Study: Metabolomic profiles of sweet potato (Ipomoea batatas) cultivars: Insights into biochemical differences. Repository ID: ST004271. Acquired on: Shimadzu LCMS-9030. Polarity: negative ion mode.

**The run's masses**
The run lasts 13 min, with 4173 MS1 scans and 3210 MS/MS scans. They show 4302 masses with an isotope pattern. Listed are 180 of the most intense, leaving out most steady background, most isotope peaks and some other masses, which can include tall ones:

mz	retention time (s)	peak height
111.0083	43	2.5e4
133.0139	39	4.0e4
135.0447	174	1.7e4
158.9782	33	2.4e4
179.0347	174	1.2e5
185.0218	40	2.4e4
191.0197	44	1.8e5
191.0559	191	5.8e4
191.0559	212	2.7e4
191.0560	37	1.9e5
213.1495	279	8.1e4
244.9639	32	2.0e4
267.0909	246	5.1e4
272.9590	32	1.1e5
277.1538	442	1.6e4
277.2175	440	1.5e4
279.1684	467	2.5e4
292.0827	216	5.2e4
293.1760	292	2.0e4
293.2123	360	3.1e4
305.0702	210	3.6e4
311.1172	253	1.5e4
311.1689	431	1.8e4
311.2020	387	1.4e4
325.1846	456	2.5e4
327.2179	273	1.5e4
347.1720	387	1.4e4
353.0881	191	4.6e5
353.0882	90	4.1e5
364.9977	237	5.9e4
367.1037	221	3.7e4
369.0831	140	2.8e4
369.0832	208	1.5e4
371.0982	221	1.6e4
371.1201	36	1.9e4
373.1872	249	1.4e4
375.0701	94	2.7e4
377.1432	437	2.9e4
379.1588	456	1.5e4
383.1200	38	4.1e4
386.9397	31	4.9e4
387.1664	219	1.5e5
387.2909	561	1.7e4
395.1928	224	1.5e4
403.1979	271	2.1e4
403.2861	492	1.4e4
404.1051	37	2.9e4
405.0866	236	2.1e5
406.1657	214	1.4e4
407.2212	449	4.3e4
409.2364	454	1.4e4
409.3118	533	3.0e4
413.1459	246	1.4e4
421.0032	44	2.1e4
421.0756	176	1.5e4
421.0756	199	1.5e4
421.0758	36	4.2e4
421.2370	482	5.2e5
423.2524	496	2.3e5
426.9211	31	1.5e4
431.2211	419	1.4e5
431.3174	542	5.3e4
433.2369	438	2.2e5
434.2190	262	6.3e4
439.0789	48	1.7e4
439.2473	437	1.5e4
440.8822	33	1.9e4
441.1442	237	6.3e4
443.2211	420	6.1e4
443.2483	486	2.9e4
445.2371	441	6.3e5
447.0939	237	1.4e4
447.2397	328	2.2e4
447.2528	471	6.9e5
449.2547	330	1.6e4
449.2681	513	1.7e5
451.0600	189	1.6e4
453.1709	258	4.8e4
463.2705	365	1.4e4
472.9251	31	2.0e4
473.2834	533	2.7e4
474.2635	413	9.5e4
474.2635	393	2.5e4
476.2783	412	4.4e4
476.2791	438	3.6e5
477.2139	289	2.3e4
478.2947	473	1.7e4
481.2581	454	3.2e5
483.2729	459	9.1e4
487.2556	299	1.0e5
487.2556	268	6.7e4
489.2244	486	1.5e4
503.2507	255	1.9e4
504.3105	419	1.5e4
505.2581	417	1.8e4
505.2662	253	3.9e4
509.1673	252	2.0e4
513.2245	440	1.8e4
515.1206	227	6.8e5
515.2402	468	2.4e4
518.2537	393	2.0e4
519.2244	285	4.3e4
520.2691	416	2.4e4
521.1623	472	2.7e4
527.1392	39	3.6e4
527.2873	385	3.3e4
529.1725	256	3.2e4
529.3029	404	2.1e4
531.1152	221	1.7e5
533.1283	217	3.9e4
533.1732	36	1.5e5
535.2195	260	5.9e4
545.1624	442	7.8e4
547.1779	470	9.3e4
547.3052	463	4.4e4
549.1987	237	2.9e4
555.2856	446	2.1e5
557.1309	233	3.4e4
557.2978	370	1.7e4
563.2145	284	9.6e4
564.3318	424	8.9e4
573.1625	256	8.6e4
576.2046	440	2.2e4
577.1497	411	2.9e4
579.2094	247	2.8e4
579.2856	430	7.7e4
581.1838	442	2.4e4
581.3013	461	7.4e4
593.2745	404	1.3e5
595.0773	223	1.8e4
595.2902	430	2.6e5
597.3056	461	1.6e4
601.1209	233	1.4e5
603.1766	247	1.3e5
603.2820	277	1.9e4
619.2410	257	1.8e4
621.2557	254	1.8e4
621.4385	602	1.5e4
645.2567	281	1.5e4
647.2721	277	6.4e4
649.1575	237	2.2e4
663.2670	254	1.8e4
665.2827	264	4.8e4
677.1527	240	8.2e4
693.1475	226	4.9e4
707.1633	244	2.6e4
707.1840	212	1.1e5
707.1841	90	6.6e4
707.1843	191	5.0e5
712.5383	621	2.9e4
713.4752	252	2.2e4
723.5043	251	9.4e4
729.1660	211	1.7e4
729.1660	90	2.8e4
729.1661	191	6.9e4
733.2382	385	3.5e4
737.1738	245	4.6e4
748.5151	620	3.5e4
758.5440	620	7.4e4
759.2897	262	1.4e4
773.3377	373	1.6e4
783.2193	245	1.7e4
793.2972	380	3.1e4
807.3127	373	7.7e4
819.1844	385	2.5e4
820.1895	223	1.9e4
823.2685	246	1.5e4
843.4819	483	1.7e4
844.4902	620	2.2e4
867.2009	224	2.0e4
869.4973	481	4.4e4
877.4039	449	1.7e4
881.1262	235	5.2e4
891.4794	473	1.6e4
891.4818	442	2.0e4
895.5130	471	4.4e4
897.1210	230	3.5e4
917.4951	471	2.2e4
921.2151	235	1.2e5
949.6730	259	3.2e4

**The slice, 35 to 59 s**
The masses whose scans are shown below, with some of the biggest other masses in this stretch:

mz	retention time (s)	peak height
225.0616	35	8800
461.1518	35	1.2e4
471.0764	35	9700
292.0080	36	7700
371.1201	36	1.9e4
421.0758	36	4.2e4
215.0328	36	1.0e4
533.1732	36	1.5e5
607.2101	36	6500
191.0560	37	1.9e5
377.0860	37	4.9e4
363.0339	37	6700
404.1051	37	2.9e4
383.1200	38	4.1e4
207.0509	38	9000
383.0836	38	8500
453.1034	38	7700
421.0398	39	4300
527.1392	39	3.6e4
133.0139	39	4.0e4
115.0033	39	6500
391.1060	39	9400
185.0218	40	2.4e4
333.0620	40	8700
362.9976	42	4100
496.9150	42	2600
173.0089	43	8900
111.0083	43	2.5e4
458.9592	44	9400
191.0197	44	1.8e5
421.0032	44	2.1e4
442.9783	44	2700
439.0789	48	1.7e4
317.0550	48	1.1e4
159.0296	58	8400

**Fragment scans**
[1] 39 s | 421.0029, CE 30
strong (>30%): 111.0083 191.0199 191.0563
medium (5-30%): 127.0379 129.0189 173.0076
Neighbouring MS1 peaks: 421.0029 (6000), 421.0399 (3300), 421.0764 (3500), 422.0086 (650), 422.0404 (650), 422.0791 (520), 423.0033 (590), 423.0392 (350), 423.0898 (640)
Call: Tentative formulas, best first: C15H13BrF3N2O4-, score 0.86. Assuming C15H13BrF3N2O4-: assigned product ions: 129.0189 C5H5O4-, 127.0379 C4H6F3O-, 111.0083 C5H3O3-. The spectrum may be mixed.

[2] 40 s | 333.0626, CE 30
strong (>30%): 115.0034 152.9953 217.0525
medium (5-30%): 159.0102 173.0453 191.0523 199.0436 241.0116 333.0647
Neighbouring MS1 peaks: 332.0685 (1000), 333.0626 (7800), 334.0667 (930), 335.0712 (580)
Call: Best ion formula, uncertain: C16H13O8-. This scan alone may not settle the call.

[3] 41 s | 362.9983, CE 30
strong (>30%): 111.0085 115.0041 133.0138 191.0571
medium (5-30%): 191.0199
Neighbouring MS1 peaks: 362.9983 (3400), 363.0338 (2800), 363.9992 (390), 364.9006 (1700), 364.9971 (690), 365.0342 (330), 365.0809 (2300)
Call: Tentative formulas, best first: C8H12O14P-, score 0.47; C9H8N4O10P-, score 0.27. By mass alone: 115.0041 C4H3O4-, 111.0085 C5H3O3-.

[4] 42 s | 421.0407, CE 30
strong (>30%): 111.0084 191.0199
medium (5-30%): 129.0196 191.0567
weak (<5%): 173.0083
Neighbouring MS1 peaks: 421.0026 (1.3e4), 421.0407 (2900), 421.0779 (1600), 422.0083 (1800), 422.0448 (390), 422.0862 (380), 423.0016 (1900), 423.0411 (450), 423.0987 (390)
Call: Tentative formulas, best first: C18H13O12-, score 0.52; C11H18O15P-, score 0.36; C22H13O7S-, score 0.12. The first would be C18H14O12 as [M-H]-. Assuming C18H13O12-: assigned ions: 191.0199 C6H7O7-, 129.0196 C5H5O4-, 111.0084 C5H3O3-. The spectrum may be mixed.

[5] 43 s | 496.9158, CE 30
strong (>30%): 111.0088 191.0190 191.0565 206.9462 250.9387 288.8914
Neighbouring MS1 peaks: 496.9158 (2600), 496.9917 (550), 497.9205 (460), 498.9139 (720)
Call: Likely inorganic or metal-containing ion. This scan alone may not settle the call. Confidence 0.78.

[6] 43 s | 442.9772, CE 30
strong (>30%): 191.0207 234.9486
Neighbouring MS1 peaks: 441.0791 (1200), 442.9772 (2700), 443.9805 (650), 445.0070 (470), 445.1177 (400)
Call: Likely inorganic or metal-containing ion. This scan alone may not settle the call. Confidence 0.78.

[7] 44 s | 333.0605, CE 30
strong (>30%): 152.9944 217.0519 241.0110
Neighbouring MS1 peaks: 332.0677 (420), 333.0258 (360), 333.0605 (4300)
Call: Best ion formula, uncertain: C9H18O11P-. This scan alone may not settle the call.

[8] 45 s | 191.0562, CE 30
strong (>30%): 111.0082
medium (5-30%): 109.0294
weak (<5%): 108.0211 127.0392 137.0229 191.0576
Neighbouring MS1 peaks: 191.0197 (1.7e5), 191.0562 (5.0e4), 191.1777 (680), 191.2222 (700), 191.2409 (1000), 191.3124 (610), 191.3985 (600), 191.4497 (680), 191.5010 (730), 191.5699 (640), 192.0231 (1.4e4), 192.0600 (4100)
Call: [M-H]- of C7H12O6; best candidate, uncertain: Quinic acid, O=C(O)C1(O)CC(O)C(O)C(O)C1. Confidence 0.56. The spectrum may be mixed.
Annotated peaks:
109.0294: C6H5O2-
111.0082: C5H3O3-
191.0576: precursor
Ranked candidates for C7H12O6 [M-H]-:
Quinic acid, O=C(O)C1(O)CC(O)C(O)C(O)C1 56%
something else 44%

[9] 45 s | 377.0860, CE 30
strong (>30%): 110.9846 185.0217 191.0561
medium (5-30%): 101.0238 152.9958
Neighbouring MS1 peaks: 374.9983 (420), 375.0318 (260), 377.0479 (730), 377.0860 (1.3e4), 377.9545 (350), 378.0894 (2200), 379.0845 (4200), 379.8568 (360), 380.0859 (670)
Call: Best ion formula, uncertain: C11H22O12P-. This scan alone may not settle the call. Confidence 0.70.
Annotated peaks:
101.0238: C4H5O3-
110.9846: CH4O4P-
152.9958: C3H6O5P-
185.0217: C4H10O6P-
191.0561: C7H11O6-

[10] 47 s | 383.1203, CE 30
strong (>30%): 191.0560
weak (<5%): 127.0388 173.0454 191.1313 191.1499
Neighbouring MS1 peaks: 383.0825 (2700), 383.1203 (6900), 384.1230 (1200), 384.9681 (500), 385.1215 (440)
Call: Comes out with scan 8, and together they fit one molecule, C7H12O6, as [M-H]- there and [2M-H]- here. The ion is then C14H23O12-.
Annotated peaks:
191.0560: C7H11O6-

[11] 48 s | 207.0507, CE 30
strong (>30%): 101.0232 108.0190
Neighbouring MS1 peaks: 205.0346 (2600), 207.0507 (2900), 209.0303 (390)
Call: Best ion formula, uncertain: C7H11O7-. This scan alone may not settle the call. Some main peaks are unassigned, so the spectrum may be mixed.

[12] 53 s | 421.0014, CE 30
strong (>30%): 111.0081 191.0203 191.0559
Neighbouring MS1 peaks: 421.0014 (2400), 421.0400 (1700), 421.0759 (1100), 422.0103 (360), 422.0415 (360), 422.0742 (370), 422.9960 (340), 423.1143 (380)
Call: Best ion formula, uncertain: C15H14ClO10S-. This ion alone may not settle the call. Confidence 0.70. The spectrum may be mixed.
Annotated peaks:
111.0081: C5H3O3-
191.0203: C6H7O7-
191.0559: C7H11O6-

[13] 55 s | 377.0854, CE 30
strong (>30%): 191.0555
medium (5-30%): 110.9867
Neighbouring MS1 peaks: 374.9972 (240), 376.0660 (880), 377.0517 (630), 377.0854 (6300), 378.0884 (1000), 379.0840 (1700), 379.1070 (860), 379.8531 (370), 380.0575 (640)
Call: Best ion formula, uncertain: C11H22O12P-. This scan alone may not settle the call. Confidence 0.83.
Annotated peaks:
191.0555: C7H11O6-

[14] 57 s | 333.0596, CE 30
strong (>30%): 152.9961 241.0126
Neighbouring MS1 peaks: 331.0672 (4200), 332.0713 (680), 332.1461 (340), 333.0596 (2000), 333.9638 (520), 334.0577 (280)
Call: Likely formula C9H19O11P ([M-H]-, ion C9H18O11P-). Confidence 0.98.
Annotated peaks:
152.9961: C3H6O5P-
241.0126: C6H10O8P- (loss of C3H8O3)
Ranked candidates for C9H19O11P [M-H]-:
Glycerylphosphoinositol, O=P(O)(OCC(O)CO)OC1C(O)C(O)C(O)C(O)C1O 49%
O=P(O)(OCC(O)CO)OC1OC(CO)C(O)C(O)C1O 7%
O=P(O)(OC(CO)CO)OC1C(O)C(O)C(O)C(O)C1O (in silico) 3%
something else 41%

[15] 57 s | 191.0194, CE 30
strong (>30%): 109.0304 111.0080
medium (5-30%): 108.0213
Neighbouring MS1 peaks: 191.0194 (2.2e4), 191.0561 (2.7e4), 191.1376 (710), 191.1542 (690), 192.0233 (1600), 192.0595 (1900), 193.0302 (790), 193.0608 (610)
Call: Tentatively Citric acid, O=C(O)CC(O)(CC(=O)O)C(=O)O or a related isomer (C6H8O7, [M-H]-). Confidence 0.52. The spectrum may be mixed.
Annotated peaks:
111.0080: C5H3O3- (loss of CH4O4)
Ranked candidates for C6H8O7 [M-H]-:
Citric acid, O=C(O)CC(O)(CC(=O)O)C(=O)O 41%
Glucaro-1,4-lactone, O=C1OC(C(O)C(=O)O)C(O)C1O 5%
4,5,6-trihydroxy-3-oxooxane-2-carboxylic acid, O=C(O)C1OC(O)C(O)C(O)C1=O 4%
something else 50%

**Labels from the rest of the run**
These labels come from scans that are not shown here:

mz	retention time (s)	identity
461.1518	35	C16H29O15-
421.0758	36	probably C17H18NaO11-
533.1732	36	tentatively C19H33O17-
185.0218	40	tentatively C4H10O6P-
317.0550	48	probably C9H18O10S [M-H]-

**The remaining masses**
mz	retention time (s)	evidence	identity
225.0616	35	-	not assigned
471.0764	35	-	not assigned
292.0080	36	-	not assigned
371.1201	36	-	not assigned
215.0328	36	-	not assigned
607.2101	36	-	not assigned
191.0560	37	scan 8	tentatively Quinic acid, C7H12O6 [M-H]- (the spectrum may be mixed)
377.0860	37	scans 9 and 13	tentatively C11H22O12P-
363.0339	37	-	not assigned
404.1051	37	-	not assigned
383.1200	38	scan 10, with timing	probably [2M-H]- of the molecule that gives 191.0560 (tentatively Quinic acid)
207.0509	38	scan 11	tentatively C7H11O7- (the spectrum may be mixed)
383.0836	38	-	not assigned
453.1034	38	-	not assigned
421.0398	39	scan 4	not assigned
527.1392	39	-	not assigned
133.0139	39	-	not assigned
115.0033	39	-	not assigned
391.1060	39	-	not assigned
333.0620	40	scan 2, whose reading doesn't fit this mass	not assigned
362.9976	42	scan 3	not assigned
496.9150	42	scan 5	probably an inorganic or metal-containing ion
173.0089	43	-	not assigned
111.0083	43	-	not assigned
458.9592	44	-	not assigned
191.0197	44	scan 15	tentatively Citric acid or an isomer, C6H8O7 [M-H]- (the spectrum may be mixed)
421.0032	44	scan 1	not assigned
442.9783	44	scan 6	probably an inorganic or metal-containing ion
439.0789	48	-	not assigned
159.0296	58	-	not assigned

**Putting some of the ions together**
- At 37 s, 2 masses probably come from one molecule, tentatively Quinic acid (C7H12O6): 191.0560 [M-H]- and 383.1200 [2M-H]-.